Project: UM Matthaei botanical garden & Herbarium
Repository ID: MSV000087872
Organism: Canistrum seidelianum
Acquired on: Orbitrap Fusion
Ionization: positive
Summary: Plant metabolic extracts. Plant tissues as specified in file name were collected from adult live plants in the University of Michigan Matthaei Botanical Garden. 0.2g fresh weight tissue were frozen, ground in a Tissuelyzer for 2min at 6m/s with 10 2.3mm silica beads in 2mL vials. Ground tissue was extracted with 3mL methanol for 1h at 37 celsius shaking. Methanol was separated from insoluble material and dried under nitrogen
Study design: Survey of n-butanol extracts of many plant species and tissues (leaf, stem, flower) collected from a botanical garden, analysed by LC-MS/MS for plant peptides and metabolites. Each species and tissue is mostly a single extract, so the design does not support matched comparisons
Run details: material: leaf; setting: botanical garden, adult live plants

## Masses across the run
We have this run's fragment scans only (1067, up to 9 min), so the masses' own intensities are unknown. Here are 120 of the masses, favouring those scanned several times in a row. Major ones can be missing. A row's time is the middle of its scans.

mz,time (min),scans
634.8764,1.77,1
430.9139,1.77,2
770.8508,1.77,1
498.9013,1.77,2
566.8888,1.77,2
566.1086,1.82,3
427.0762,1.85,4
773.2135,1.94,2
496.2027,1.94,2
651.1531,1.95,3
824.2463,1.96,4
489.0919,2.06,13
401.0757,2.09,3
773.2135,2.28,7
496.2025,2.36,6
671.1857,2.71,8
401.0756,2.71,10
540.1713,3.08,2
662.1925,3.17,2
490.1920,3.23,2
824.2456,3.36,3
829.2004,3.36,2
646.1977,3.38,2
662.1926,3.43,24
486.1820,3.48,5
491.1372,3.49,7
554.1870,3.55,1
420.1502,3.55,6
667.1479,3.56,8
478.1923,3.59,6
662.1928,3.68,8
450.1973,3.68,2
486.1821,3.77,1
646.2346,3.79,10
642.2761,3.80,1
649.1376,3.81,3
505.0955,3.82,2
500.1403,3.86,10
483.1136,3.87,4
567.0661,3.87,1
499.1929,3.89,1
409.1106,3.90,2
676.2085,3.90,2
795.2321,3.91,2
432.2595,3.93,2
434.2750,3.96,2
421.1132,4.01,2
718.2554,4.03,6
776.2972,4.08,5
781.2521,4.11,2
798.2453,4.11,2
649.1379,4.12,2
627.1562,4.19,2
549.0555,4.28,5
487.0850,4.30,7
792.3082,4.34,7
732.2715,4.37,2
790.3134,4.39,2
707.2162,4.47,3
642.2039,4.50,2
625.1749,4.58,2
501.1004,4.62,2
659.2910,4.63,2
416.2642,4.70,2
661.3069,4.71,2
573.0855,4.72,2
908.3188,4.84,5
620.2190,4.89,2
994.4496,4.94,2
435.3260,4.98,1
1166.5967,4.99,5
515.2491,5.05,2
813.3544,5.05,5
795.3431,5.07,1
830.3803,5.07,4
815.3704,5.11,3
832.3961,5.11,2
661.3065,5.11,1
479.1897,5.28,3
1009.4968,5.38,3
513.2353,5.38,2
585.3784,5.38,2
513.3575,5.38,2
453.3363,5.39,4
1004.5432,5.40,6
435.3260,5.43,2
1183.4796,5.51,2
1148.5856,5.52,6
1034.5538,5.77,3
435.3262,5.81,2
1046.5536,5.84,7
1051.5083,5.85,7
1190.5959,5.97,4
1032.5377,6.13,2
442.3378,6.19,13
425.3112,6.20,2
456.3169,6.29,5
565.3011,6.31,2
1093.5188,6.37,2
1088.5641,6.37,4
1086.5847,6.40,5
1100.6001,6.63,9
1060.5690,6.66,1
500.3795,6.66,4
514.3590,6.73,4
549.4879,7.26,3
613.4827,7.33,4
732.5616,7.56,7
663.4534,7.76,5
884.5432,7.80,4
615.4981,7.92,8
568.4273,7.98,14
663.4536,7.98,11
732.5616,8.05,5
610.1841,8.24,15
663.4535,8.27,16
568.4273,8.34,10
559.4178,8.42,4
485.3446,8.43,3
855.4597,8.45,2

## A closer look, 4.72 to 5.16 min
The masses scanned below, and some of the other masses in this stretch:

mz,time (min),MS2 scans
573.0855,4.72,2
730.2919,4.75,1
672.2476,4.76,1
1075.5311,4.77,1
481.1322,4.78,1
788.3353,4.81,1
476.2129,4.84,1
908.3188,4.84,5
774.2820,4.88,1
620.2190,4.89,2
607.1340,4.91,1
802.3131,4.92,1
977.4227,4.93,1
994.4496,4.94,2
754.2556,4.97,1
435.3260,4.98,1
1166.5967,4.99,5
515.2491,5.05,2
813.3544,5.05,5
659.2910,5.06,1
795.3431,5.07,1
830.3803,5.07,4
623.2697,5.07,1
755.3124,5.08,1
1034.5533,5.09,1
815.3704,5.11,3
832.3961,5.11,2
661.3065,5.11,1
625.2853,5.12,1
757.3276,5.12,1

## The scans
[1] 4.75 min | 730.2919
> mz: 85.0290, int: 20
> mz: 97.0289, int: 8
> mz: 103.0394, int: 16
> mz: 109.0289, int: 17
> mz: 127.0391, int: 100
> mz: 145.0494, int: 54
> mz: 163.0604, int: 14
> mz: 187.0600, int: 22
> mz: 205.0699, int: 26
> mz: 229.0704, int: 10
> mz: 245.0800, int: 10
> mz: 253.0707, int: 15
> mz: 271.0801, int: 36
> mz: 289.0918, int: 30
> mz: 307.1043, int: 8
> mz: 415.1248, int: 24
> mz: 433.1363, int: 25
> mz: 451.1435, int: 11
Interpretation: Ion C33H48NO17+, likely [M+NH4]+ of C33H44O17; structure open.
Fragment ions:
- 451.1435: C18H27O13+
- 433.1363: C18H25O12+
- 415.1248: C18H23O11+
- 289.0918: C12H17O8+
- 271.0801: C12H15O7+
- 253.0707: C12H13O6+
- 245.0800: C14H13O4+
- 229.0704: C10H13O6+
- 205.0699: C8H13O6+
- 187.0600: C8H11O5+
- 163.0604: C6H11O5+
- 145.0494: C6H9O4+
- 127.0391: C6H7O3+
- 109.0289: C6H5O2+
- 103.0394: C4H7O3+
- 97.0289: C5H5O2+
- 85.0290: C4H5O2+

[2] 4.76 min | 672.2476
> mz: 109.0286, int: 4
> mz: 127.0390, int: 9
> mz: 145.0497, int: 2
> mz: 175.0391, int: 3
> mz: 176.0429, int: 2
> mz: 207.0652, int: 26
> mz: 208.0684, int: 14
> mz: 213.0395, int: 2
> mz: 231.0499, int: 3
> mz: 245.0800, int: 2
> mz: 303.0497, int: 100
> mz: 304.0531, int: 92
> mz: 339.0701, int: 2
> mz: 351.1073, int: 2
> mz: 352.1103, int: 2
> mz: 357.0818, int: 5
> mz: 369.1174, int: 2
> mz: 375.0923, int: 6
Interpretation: Ion C30H42NO16+, likely [M+NH4]+ of C30H38O16; structure open. A better scan would help confirm this.
Fragment ions:
- 375.0923: C15H19O11+
- 357.0818: C15H17O10+
- 303.0497: C15H11O7+
- 207.0652: C11H11O4+
- 127.0390: C6H7O3+
- 109.0286: C6H5O2+

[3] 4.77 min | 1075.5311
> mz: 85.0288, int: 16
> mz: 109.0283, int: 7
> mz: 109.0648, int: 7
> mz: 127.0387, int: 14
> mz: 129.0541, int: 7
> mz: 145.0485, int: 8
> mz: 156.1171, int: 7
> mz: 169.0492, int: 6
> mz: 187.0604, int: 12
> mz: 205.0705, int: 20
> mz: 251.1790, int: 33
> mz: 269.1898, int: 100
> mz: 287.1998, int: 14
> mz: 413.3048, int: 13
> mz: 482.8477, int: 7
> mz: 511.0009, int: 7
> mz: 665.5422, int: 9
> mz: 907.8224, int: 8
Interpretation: Ion C52H83O23+, likely [M+H]+ of C52H82O23; structure open. Class: Steroids and steroid derivatives.
Fragment ions:
- 511.0009: C19H11O17+
- 413.3048: C27H41O3+
- 287.1998: C19H27O2+
- 269.1898: C19H25O+
- 251.1790: C19H23+
- 205.0705: C8H13O6+
- 187.0604: C8H11O5+
- 169.0492: C8H9O4+
- 129.0541: C6H9O3+
- 127.0387: C6H7O3+
- 109.0648: C7H9O+
- 109.0283: C6H5O2+
- 85.0288: C4H5O2+

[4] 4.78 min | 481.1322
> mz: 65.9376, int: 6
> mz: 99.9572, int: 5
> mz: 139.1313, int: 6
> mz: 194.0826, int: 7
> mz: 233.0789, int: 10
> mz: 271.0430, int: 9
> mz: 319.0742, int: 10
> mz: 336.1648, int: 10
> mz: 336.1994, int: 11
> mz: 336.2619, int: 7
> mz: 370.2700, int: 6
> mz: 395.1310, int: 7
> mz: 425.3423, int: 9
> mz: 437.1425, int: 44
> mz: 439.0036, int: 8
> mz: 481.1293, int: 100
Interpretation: Ion formula C20H26NaO12+; adduct and structure open. A better scan would help confirm this.

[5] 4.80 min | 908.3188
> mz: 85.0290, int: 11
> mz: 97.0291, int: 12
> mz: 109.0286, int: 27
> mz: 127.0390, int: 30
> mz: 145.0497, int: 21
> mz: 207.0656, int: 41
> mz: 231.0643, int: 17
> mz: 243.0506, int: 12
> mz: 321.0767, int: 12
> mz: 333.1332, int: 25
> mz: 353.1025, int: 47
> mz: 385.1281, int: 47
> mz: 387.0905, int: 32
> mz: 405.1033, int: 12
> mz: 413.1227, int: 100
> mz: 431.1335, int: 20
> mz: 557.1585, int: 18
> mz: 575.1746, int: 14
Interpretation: Ion C42H54NO21+, likely [M+NH4]+ of C42H50O21; structure open.
Fragment ions:
- 575.1746: C28H31O13+
- 557.1585: C17H33O20+
- 431.1335: C22H23O9+
- 413.1227: C22H21O8+
- 405.1033: C16H21O12+
- 387.0905: C16H19O11+
- 385.1281: C21H21O7+
- 353.1025: C20H17O6+
- 333.1332: C18H21O6+
- 321.0767: C19H13O5+
- 243.0506: C10H11O7+
- 231.0643: C13H11O4+
- 207.0656: C11H11O4+
- 145.0497: C6H9O4+
- 127.0390: C6H7O3+
- 109.0286: C6H5O2+
- 97.0291: C5H5O2+
- 85.0290: C4H5O2+

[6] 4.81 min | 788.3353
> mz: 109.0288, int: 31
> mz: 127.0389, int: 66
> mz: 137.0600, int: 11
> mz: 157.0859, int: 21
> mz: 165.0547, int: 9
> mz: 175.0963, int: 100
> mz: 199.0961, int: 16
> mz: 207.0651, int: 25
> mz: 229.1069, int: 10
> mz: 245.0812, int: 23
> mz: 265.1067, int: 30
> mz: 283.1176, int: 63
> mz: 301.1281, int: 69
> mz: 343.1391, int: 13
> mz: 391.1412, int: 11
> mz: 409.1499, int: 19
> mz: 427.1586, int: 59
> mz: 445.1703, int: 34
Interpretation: Fragments with one fitting formula: 109.0288 C6H5O2+. No confident formula. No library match.

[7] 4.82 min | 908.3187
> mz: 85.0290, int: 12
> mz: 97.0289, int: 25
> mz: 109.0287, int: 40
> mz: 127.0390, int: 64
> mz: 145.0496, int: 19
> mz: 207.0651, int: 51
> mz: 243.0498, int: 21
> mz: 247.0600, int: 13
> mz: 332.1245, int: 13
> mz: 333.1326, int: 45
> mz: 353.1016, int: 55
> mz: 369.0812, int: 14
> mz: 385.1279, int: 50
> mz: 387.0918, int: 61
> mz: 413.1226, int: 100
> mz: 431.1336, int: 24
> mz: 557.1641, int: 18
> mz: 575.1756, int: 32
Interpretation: Ion C42H54NO21+, likely [M+NH4]+ of C42H50O21; structure open.
Fragment ions:
- 575.1756: C28H31O13+
- 557.1641: C28H29O12+
- 431.1336: C22H23O9+
- 413.1226: C22H21O8+
- 387.0918: C16H19O11+
- 385.1279: C21H21O7+
- 369.0812: C16H17O10+
- 353.1016: C20H17O6+
- 333.1326: C18H21O6+
- 332.1245: C18H20O6+•
- 247.0600: C13H11O5+
- 243.0498: C10H11O7+
- 207.0651: C11H11O4+
- 145.0496: C6H9O4+
- 127.0390: C6H7O3+
- 109.0287: C6H5O2+
- 97.0289: C5H5O2+
- 85.0290: C4H5O2+

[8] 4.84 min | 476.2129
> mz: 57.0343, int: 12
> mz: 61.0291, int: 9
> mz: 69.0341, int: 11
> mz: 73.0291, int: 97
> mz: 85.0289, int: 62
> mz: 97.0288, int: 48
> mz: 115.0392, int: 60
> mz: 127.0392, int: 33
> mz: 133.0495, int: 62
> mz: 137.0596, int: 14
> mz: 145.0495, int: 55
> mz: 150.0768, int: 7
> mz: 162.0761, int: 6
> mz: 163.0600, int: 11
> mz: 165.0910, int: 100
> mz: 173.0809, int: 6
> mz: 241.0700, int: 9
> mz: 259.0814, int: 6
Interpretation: Ion C21H34NO11+, likely [M+NH4]+ of C21H30O11; structure open. Class: Organooxygen compounds.
Fragment ions:
- 259.0814: C11H15O7+
- 241.0700: C11H13O6+
- 173.0809: C8H13O4+
- 165.0910: C10H13O2+
- 163.0600: C6H11O5+
- 162.0761: C6H12NO4+
- 150.0768: C5H12NO4+
- 145.0495: C6H9O4+
- 137.0596: C8H9O2+
- 133.0495: C5H9O4+
- 127.0392: C6H7O3+
- 115.0392: C5H7O3+
- 97.0288: C5H5O2+
- 85.0289: C4H5O2+
- 73.0291: C3H5O2+
- 69.0341: C4H5O+
- 61.0291: C2H5O2+
- 57.0343: C3H5O+
Candidates for C21H30O11 [M+NH4]+, with the chance of each:
- Gein, C=CCc1ccc(OC2OC(COC3OCC(O)C(O)C3O)C(O)C(O)C2O)c(OC)c1 (0.44)
- not listed (0.56)

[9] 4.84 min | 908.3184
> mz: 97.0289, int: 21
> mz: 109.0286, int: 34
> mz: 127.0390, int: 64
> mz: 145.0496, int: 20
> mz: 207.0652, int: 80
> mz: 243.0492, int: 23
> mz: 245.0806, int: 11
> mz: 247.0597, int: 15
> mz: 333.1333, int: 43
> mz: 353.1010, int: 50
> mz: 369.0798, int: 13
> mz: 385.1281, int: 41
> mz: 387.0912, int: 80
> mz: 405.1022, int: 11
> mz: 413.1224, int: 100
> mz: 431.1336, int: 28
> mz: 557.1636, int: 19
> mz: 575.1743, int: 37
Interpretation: Ion C42H54NO21+, likely [M+NH4]+ of C42H50O21; structure open.
Fragment ions:
- 575.1743: C28H31O13+
- 557.1636: C28H29O12+
- 431.1336: C22H23O9+
- 413.1224: C22H21O8+
- 405.1022: C16H21O12+
- 387.0912: C16H19O11+
- 385.1281: C21H21O7+
- 353.1010: C20H17O6+
- 333.1333: C18H21O6+
- 247.0597: C13H11O5+
- 245.0806: C14H13O4+
- 243.0492: C10H11O7+
- 207.0652: C11H11O4+
- 145.0496: C6H9O4+
- 127.0390: C6H7O3+
- 109.0286: C6H5O2+
- 97.0289: C5H5O2+

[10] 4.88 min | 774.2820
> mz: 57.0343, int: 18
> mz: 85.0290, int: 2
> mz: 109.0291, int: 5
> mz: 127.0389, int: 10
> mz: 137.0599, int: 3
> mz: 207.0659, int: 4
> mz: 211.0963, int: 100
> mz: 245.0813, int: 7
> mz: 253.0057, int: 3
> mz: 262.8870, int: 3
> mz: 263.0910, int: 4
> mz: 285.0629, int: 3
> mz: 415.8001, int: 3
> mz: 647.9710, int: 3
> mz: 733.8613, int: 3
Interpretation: Ion formula probably C34H48NO19+.
Fragment ions:
- 245.0813: C14H13O4+
- 211.0963: C11H15O4+
- 207.0659: C11H11O4+
- 127.0389: C6H7O3+
- 109.0291: C6H5O2+
- 57.0343: C3H5O+

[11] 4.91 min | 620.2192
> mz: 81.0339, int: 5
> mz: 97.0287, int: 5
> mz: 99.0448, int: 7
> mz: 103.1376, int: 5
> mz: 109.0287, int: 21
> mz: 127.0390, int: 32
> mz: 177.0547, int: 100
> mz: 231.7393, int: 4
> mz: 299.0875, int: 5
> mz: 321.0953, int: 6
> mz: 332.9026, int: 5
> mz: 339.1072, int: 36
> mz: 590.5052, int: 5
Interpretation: Ion C26H38NO16+, likely [M+NH4]+ of C26H34O16; structure open. Class: Cinnamic acids and derivatives.
Fragment ions:
- 339.1072: C16H19O8+
- 177.0547: C10H9O3+
- 127.0390: C6H7O3+
- 109.0287: C6H5O2+
- 99.0448: C5H7O2+
- 97.0287: C5H5O2+
- 81.0339: C5H5O+

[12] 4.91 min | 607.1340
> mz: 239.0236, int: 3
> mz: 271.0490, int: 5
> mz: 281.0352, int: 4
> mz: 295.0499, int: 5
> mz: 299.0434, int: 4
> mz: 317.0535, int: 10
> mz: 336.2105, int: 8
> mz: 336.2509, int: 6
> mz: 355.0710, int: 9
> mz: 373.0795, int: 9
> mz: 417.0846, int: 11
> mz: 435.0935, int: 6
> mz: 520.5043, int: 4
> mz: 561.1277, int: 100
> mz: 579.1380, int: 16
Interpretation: Mass differences fit CO to 579.1380, CH2O2 to 561.1277. No confident formula. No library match.

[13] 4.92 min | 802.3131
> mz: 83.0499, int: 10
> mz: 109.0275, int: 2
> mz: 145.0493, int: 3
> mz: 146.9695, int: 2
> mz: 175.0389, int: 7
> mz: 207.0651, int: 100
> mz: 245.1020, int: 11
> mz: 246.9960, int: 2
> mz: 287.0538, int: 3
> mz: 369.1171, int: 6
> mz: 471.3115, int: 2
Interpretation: Ion formula probably C36H52NO19+.
Fragment ions:
- 369.1171: C17H21O9+
- 245.1020: C11H17O6+
- 207.0651: C11H11O4+
- 175.0389: C10H7O3+
- 83.0499: C5H7O+

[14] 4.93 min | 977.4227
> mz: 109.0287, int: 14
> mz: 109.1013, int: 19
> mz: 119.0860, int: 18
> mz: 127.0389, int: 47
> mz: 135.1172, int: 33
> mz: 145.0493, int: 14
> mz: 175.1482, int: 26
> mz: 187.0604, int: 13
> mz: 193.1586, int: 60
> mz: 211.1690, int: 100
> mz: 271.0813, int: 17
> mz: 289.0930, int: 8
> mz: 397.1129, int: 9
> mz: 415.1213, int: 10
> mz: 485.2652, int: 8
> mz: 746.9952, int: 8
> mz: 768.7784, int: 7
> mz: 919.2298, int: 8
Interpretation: Ion formula probably C45H69O23+.
Fragment ions:
- 397.1129: C18H21O10+
- 289.0930: C12H17O8+
- 271.0813: C12H15O7+
- 211.1690: C13H23O2+
- 193.1586: C13H21O+
- 187.0604: C8H11O5+
- 175.1482: C13H19+
- 145.0493: C6H9O4+
- 135.1172: C10H15+
- 127.0389: C6H7O3+
- 119.0860: C9H11+
- 109.1013: C8H13+
- 109.0287: C6H5O2+

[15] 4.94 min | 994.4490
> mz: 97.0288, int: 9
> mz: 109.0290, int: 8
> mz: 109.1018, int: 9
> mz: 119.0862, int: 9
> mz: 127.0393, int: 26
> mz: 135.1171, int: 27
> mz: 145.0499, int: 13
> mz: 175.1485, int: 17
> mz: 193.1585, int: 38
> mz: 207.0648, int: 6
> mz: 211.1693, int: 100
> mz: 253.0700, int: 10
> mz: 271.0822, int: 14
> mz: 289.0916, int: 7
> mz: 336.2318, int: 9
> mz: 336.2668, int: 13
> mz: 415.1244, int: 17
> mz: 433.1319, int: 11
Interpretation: Ion C45H72NO23+, likely [M+NH4]+ of C45H68O23; structure open.
Fragment ions:
- 433.1319: C28H19NO4+•
- 415.1244: C18H23O11+
- 336.2668: C21H36O3+•
- 336.2318: C23H30NO+
- 289.0916: C12H17O8+
- 271.0822: C12H15O7+
- 253.0700: C12H13O6+
- 211.1693: C13H23O2+
- 207.0648: C11H11O4+
- 193.1585: C13H21O+
- 175.1485: C13H19+
- 145.0499: C6H9O4+
- 135.1171: C10H15+
- 127.0393: C6H7O3+
- 119.0862: C9H11+
- 109.1018: C8H13+
- 109.0290: C6H5O2+
- 97.0288: C5H5O2+

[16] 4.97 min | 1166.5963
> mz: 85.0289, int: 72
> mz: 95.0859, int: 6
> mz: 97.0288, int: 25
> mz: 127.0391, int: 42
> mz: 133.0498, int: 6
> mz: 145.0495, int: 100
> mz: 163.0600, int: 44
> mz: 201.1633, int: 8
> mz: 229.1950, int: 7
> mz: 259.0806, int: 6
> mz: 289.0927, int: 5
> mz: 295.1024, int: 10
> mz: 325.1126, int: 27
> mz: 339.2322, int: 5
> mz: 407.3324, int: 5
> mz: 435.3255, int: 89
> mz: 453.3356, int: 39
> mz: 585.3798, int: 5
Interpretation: Tentatively COC(=O)C1(C)CCC2(C(=O)OC3OC(CO)C(O)C(O)C3O)CCC3(C)C(=CCC4C5(C)CCC(OC6OC(CO)C(O)C(O)C6OC6OC(CO)C(O)C(O)C6OC6OC(CO)C(O)C(O)C6O)C(C)(C)C5CCC43C)C2C1 or a related isomer (C55H88O25, [M+NH4]+).
Fragment ions:
- 453.3356: C30H45O3+
- 435.3255: C30H43O2+
- 407.3324: C29H43O+
- 339.2322: C23H31O2+
- 325.1126: C12H21O10+
- 295.1024: C11H19O9+
- 289.0927: C12H17O8+
- 259.0806: C11H15O7+
- 229.1950: C17H25+
- 201.1633: C15H21+
- 163.0600: C6H11O5+
- 145.0495: C6H9O4+
- 133.0498: C5H9O4+
- 127.0391: C6H7O3+
- 97.0288: C5H5O2+
- 95.0859: C7H11+
- 85.0289: C4H5O2+

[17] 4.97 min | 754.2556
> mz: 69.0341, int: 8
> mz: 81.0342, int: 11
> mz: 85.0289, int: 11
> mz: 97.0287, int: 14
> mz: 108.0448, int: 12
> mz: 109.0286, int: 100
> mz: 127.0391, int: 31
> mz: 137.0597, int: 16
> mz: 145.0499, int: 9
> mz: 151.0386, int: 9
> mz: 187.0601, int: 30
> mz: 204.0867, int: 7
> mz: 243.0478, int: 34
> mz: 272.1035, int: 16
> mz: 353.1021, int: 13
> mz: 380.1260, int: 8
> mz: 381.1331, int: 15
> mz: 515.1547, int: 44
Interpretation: Ion C34H44NO18+, likely [M+NH4]+ of C34H40O18; structure open. Class: Lignan glycosides.
Fragment ions:
- 515.1547: C26H27O11+
- 381.1331: C22H21O6+
- 353.1021: C20H17O6+
- 272.1035: C16H16O4+•
- 204.0867: C8H14NO5+
- 187.0601: C8H11O5+
- 151.0386: C8H7O3+
- 145.0499: C6H9O4+
- 137.0597: C8H9O2+
- 127.0391: C6H7O3+
- 109.0286: C6H5O2+
- 97.0287: C5H5O2+
- 85.0289: C4H5O2+
- 81.0342: C5H5O+
- 69.0341: C4H5O+

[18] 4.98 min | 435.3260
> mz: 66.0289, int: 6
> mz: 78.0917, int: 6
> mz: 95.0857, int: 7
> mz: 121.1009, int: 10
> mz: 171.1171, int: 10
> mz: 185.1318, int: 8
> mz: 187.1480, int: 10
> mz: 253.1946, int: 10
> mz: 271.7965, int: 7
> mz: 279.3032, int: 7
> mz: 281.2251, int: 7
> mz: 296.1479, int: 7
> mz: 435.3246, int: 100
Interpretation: Ion formula probably C30H43O2+.
Fragment ions:
- 435.3246: C30H43O2+ precursor
- 253.1946: C19H25+
- 187.1480: C14H19+
- 185.1318: C14H17+
- 171.1171: C13H15+
- 121.1009: C9H13+
- 95.0857: C7H11+
Candidates for C30H42O2 [M+H]+, with the chance of each:
- CC(C=CC1=C(C)CCCC1(C)C)=CC=CC(C)=CC(=O)OC12CC3CC(CC(C3)C1)C2 (0.06)
- CC(=O)OC1=CC2=CC=C3C(CCC4(C)C3CCC4C(C)C=CC(C)C(C)C)C2(C)C=C1 (0.06)
- not listed (0.88)

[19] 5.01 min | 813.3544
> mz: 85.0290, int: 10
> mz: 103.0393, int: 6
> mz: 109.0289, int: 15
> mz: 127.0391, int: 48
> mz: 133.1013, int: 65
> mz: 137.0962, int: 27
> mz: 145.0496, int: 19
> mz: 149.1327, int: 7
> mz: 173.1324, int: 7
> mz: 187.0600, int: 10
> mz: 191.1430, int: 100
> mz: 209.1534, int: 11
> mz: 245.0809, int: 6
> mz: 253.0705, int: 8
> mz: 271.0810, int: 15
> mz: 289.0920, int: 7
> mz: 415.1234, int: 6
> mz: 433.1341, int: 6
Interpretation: Ion formula C39H57O18+; adduct and structure open. This ion alone may not settle the call.
Fragment ions:
- 433.1341: C18H25O12+
- 415.1234: C18H23O11+
- 289.0920: C12H17O8+
- 271.0810: C12H15O7+
- 253.0705: C12H13O6+
- 245.0809: C14H13O4+
- 209.1534: C13H21O2+
- 191.1430: C13H19O+
- 187.0600: C8H11O5+
- 173.1324: C13H17+
- 149.1327: C11H17+
- 145.0496: C6H9O4+
- 137.0962: C9H13O+
- 133.1013: C10H13+
- 127.0391: C6H7O3+
- 109.0289: C6H5O2+
- 103.0393: C4H7O3+
- 85.0290: C4H5O2+

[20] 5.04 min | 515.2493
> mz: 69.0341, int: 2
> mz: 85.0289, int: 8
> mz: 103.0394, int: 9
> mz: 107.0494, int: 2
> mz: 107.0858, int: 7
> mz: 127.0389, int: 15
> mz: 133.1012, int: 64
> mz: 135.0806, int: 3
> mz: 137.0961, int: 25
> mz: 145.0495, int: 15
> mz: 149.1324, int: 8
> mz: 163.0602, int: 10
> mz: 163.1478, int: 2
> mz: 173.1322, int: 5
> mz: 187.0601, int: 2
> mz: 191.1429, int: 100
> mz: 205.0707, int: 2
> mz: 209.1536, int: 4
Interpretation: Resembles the [M+H]+ spectrum of a known compound (CC1=C(C=CC(C)OC2OC(CO)C(O)C(O)C2OC2OCC(O)(CO)C2O)C(C)(C)CC(=O)C1, m/z 503.2487); the precursor differs by +C. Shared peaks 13, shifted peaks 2. So [M+H]+ of C25H38O11. The scaffold is a hypothesis.
Fragment ions:
- 209.1536: C13H21O2+
- 191.1429: C13H19O+
- 173.1322: C13H17+
- 163.1478: C12H19+
- 149.1324: C11H17+
- 145.0495: C6H9O4+
- 137.0961: C9H13O+
- 135.0806: C9H11O+
- 133.1012: C10H13+
- 107.0858: C8H11+
- 107.0494: C7H7O+
- 85.0289: C4H5O2+

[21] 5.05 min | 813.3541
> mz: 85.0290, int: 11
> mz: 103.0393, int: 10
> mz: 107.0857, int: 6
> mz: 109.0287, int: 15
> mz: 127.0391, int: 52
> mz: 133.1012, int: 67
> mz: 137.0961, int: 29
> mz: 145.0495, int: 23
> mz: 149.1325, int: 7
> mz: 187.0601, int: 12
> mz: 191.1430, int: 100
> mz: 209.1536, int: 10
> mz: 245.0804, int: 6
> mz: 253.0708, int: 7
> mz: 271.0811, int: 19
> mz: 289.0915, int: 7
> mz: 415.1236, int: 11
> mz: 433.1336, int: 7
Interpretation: Ion formula C39H57O18+; adduct and structure open. This ion alone may not settle the call.
Fragment ions:
- 433.1336: C18H25O12+
- 415.1236: C18H23O11+
- 289.0915: C12H17O8+
- 271.0811: C12H15O7+
- 253.0708: C12H13O6+
- 245.0804: C14H13O4+
- 209.1536: C13H21O2+
- 191.1430: C13H19O+
- 187.0601: C8H11O5+
- 149.1325: C11H17+
- 145.0495: C6H9O4+
- 137.0961: C9H13O+
- 133.1012: C10H13+
- 127.0391: C6H7O3+
- 109.0287: C6H5O2+
- 107.0857: C8H11+
- 103.0393: C4H7O3+
- 85.0290: C4H5O2+

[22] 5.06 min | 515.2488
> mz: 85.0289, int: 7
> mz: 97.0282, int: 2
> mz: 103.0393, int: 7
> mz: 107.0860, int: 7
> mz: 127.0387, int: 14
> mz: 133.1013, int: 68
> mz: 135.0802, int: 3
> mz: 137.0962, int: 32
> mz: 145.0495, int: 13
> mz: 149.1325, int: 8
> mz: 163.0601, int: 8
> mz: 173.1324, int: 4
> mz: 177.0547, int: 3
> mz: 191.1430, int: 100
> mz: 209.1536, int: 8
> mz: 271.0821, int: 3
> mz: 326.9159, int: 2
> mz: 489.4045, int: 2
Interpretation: Ion formula C25H39O11+; adduct and structure open.
Fragment ions:
- 209.1536: C13H21O2+
- 191.1430: C13H19O+
- 173.1324: C13H17+
- 163.0601: C6H11O5+
- 149.1325: C11H17+
- 145.0495: C6H9O4+
- 137.0962: C9H13O+
- 133.1013: C10H13+
- 127.0387: C6H7O3+
- 107.0860: C8H11+
- 103.0393: C4H7O3+
- 85.0289: C4H5O2+

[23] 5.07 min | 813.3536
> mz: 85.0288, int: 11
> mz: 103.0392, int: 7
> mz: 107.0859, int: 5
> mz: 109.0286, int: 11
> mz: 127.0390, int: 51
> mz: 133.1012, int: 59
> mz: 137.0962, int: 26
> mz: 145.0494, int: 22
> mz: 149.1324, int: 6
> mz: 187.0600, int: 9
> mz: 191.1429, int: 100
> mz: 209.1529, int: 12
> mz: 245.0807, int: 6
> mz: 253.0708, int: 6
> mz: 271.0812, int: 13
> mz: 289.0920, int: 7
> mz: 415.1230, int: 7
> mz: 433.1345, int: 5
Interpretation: Ion formula C39H57O18+; adduct and structure open. This ion alone may not settle the call.
Fragment ions:
- 433.1345: C18H25O12+
- 415.1230: C18H23O11+
- 289.0920: C12H17O8+
- 271.0812: C12H15O7+
- 253.0708: C12H13O6+
- 245.0807: C14H13O4+
- 209.1529: C13H21O2+
- 191.1429: C13H19O+
- 187.0600: C8H11O5+
- 149.1324: C11H17+
- 145.0494: C6H9O4+
- 137.0962: C9H13O+
- 133.1012: C10H13+
- 127.0390: C6H7O3+
- 109.0286: C6H5O2+
- 107.0859: C8H11+
- 103.0392: C4H7O3+
- 85.0288: C4H5O2+

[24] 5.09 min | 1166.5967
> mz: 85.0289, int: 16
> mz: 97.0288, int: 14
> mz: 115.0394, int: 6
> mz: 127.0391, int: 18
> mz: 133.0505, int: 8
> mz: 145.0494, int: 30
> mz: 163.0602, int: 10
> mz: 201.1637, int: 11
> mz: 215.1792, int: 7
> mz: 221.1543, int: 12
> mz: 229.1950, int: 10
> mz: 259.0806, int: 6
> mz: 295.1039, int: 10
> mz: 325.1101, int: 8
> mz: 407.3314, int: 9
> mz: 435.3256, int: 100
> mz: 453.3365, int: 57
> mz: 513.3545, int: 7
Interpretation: Ion C55H92NO25+, likely [M+NH4]+ of C55H88O25; structure open.
Fragment ions:
- 513.3545: C39H45+
- 453.3365: C30H45O3+
- 435.3256: C30H43O2+
- 407.3314: C29H43O+
- 295.1039: C11H19O9+
- 259.0806: C11H15O7+
- 229.1950: C17H25+
- 221.1543: C14H21O2+
- 215.1792: C16H23+
- 201.1637: C15H21+
- 163.0602: C6H11O5+
- 145.0494: C6H9O4+
- 133.0505: C5H9O4+
- 127.0391: C6H7O3+
- 115.0394: C5H7O3+
- 97.0288: C5H5O2+
- 85.0289: C4H5O2+

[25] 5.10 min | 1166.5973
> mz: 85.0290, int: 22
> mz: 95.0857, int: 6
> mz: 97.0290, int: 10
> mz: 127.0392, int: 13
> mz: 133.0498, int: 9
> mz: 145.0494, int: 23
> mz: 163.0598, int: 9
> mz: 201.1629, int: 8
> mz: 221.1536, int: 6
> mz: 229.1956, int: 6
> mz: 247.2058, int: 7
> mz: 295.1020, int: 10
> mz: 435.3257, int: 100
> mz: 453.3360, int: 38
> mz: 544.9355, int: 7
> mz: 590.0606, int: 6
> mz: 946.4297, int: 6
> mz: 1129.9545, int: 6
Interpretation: Ion C55H92NO25+, likely [M+NH4]+ of C55H88O25; structure open.
Fragment ions:
- 946.4297: C44H68NO21+
- 453.3360: C30H45O3+
- 435.3257: C30H43O2+
- 295.1020: C11H19O9+
- 247.2058: C17H27O+
- 229.1956: C17H25+
- 221.1536: C14H21O2+
- 163.0598: C6H11O5+
- 145.0494: C6H9O4+
- 133.0498: C5H9O4+
- 127.0392: C6H7O3+
- 97.0290: C5H5O2+
- 95.0857: C7H11+
- 85.0290: C4H5O2+

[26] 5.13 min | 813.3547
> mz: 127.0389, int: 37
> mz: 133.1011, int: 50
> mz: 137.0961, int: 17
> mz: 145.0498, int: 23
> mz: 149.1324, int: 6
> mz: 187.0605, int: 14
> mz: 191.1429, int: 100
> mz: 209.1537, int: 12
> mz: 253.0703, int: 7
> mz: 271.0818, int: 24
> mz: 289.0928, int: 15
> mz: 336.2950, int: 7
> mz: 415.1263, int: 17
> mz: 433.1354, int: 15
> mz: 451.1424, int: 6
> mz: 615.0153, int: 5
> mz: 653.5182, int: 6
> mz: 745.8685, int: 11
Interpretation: Ion formula C39H57O18+; adduct and structure open. This ion alone may not settle the call.
Fragment ions:
- 433.1354: C18H25O12+
- 289.0928: C12H17O8+
- 271.0818: C12H15O7+
- 253.0703: C12H13O6+
- 209.1537: C13H21O2+
- 191.1429: C13H19O+
- 187.0605: C8H11O5+
- 149.1324: C11H17+
- 145.0498: C6H9O4+
- 137.0961: C9H13O+
- 133.1011: C10H13+
- 127.0389: C6H7O3+

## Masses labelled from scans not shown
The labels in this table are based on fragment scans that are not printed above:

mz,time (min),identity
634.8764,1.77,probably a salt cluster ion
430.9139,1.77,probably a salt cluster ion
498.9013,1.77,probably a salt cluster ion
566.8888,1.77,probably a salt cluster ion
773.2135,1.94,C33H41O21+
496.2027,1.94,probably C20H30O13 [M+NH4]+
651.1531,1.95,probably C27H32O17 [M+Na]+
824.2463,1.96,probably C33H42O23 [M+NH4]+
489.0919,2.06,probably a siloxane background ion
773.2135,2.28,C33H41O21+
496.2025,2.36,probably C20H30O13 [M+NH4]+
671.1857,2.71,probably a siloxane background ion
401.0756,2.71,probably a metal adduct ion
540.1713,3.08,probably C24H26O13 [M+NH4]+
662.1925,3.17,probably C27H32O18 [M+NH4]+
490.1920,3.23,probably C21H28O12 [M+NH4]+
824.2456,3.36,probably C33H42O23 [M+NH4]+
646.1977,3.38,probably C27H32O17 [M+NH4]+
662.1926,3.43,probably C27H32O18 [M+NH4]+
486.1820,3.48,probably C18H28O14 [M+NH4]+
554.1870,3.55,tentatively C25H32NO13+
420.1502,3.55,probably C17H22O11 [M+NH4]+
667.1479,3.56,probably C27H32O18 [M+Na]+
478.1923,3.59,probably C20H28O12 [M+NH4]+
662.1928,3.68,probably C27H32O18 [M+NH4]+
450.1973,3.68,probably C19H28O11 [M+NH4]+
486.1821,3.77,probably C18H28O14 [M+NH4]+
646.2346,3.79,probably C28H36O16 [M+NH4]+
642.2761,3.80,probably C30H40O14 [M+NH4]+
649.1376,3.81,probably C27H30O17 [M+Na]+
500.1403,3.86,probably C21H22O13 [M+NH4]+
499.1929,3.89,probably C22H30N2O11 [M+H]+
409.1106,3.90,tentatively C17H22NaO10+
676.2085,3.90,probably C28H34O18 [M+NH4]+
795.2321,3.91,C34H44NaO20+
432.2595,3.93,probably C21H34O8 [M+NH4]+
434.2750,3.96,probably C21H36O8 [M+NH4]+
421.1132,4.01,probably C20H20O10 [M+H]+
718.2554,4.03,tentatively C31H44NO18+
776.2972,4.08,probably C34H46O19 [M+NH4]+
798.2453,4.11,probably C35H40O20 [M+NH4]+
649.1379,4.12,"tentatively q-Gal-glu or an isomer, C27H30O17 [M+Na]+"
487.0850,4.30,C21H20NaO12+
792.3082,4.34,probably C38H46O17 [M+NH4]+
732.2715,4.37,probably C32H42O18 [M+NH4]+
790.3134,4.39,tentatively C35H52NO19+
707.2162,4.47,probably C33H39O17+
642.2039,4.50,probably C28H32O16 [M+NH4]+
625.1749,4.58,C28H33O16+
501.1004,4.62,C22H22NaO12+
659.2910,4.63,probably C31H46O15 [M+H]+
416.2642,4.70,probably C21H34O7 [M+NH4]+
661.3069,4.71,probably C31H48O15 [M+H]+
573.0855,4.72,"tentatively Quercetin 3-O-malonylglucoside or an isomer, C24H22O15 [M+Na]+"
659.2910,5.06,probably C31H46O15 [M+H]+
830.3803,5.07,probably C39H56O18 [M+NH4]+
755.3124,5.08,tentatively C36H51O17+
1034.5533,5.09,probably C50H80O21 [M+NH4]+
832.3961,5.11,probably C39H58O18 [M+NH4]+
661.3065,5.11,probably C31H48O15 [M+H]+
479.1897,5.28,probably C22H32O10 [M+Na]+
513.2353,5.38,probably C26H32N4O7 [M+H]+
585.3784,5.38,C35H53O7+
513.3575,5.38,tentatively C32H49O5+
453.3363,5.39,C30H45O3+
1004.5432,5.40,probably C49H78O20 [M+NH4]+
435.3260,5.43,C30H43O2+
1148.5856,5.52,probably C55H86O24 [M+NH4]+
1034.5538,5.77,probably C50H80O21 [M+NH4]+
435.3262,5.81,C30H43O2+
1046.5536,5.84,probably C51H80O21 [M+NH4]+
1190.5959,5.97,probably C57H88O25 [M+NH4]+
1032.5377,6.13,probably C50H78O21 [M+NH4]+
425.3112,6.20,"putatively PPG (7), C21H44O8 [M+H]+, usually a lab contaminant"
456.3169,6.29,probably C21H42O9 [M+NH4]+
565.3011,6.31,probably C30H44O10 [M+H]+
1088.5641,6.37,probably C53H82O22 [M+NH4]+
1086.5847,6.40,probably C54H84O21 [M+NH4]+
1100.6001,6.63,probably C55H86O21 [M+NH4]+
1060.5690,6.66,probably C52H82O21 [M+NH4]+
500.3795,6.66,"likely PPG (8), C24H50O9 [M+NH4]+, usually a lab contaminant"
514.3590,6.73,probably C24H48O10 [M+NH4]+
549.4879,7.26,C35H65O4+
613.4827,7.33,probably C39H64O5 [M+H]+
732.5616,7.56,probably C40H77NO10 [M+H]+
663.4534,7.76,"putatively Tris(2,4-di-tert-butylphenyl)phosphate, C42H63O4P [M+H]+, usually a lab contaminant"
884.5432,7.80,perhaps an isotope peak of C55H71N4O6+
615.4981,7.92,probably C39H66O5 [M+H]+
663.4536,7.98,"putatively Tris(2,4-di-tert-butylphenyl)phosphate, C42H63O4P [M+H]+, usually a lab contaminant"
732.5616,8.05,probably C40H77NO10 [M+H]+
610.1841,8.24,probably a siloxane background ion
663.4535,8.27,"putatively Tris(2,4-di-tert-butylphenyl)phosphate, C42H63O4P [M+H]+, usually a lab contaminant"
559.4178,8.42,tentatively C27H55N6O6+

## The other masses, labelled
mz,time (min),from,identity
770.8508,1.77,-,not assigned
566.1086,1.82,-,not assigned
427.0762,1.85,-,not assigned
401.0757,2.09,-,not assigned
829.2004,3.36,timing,probably [M+Na]+ of the molecule that gives 824.2456 (C33H42O23)
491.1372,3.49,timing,probably [M+Na]+ of the molecule that gives 486.1820 (C18H28O14)
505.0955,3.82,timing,probably [M+Na]+ of the molecule that gives 500.1403 (C21H22O13)
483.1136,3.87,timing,probably [M+H]+ of the molecule that gives 500.1403 (C21H22O13)
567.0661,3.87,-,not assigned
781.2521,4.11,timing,probably [M+Na]+ of the molecule that gives 776.2972 (C34H46O19)
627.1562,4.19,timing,probably [M+H]+ of the molecule that gives 649.1379 (tentatively q-Gal-glu or an isomer)
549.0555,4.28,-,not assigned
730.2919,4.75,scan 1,probably C33H44O17 [M+NH4]+
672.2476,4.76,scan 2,probably C30H38O16 [M+NH4]+
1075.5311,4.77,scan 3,probably C52H82O23 [M+H]+
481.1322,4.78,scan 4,probably C20H26NaO12+
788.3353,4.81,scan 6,not assigned
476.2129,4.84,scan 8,probably C21H30O11 [M+NH4]+
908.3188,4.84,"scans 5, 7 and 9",probably C42H50O21 [M+NH4]+
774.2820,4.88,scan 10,tentatively C34H48NO19+
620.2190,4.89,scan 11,probably C26H34O16 [M+NH4]+
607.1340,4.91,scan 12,not assigned
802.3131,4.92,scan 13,tentatively C36H52NO19+
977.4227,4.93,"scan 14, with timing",probably [M+H]+ of the molecule that gives 994.4496 (C45H68O23)
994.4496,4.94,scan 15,probably C45H68O23 [M+NH4]+
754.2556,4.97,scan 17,probably C34H40O18 [M+NH4]+
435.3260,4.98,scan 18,tentatively C30H43O2+
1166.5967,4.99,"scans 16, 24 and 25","tentatively COC(=O)C1(C)CCC2(C(=O)OC3OC(CO)C(O)C(O)C3O)CCC3(C)C(=CCC4C5(C)CCC(OC6OC(CO)C(O)C(O)C6OC6OC(CO)C(O)C(O)C6OC6OC(CO)C(O)C(O)C6O)C(C)(C)C5CCC43C)C2C1 or an isomer, C55H88O25 [M+NH4]+"
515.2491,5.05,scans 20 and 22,probably C25H38O11 [M+H]+
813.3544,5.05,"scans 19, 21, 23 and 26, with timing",probably [M+H]+ of the molecule that gives 830.3803 (C39H56O18)
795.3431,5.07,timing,probably [M+H-H2O]+ of the molecule that gives 830.3803 (C39H56O18)
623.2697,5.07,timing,probably [M+H-2H2O]+ of the molecule that gives 659.2910 (C31H46O15)
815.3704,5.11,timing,probably [M+H]+ of the molecule that gives 832.3961 (C39H58O18)
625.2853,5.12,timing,probably [M+H-2H2O]+ of the molecule that gives 661.3065 (C31H48O15)
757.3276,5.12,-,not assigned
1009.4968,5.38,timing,probably [M+Na]+ of the molecule that gives 1004.5432 (C49H78O20)
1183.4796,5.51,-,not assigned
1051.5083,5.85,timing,probably [M+Na]+ of the molecule that gives 1046.5536 (C51H80O21)
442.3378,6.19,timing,"probably [M+NH4]+ of the molecule that gives 425.3112 (putatively PPG (7)), usually a lab contaminant"
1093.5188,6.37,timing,probably [M+Na]+ of the molecule that gives 1088.5641 (C53H82O22)
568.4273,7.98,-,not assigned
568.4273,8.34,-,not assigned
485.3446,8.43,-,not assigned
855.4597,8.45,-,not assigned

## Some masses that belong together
- At 3.36 min, 2 masses probably come from one molecule, C33H42O23: 824.2456 [M+NH4]+ and 829.2004 [M+Na]+.
- At 3.48 min, 2 masses probably come from one molecule, C18H28O14: 486.1820 [M+NH4]+ and 491.1372 [M+Na]+.
- At 3.86 min, 3 masses probably come from one molecule, C21H22O13: 500.1403 [M+NH4]+, 483.1136 [M+H]+ and 505.0955 [M+Na]+.
- At 4.08 min, 2 masses probably come from one molecule, C34H46O19: 776.2972 [M+NH4]+ and 781.2521 [M+Na]+.
- At 4.12 min, 2 masses probably come from one molecule, tentatively q-Gal-glu or an isomer (C27H30O17): 649.1379 [M+Na]+ and 627.1562 [M+H]+.
- At 4.94 min, 2 masses probably come from one molecule, C45H68O23: 994.4496 [M+NH4]+ and 977.4227 [M+H]+.
- At 5.06 min, 2 masses probably come from one molecule, C31H46O15: 659.2910 [M+H]+ and 623.2697 [M+H-2H2O]+.
- At 5.07 min, 3 masses probably come from one molecule, C39H56O18: 830.3803 [M+NH4]+, 813.3544 [M+H]+ and 795.3431 [M+H-H2O]+.
- At 5.11 min, 2 masses probably come from one molecule, C39H58O18: 832.3961 [M+NH4]+ and 815.3704 [M+H]+.
- At 5.11 min, 2 masses probably come from one molecule, C31H48O15: 661.3065 [M+H]+ and 625.2853 [M+H-2H2O]+.
- At 5.40 min, 2 masses probably come from one molecule, C49H78O20: 1004.5432 [M+NH4]+ and 1009.4968 [M+Na]+.
- At 5.84 min, 2 masses probably come from one molecule, C51H80O21: 1046.5536 [M+NH4]+ and 1051.5083 [M+Na]+.
- At 6.20 min, 2 masses probably come from one molecule, putatively PPG (7) (C21H44O8), usually a lab contaminant: 425.3112 [M+H]+ and 442.3378 [M+NH4]+.
- At 6.37 min, 2 masses probably come from one molecule, C53H82O22: 1088.5641 [M+NH4]+ and 1093.5188 [M+Na]+.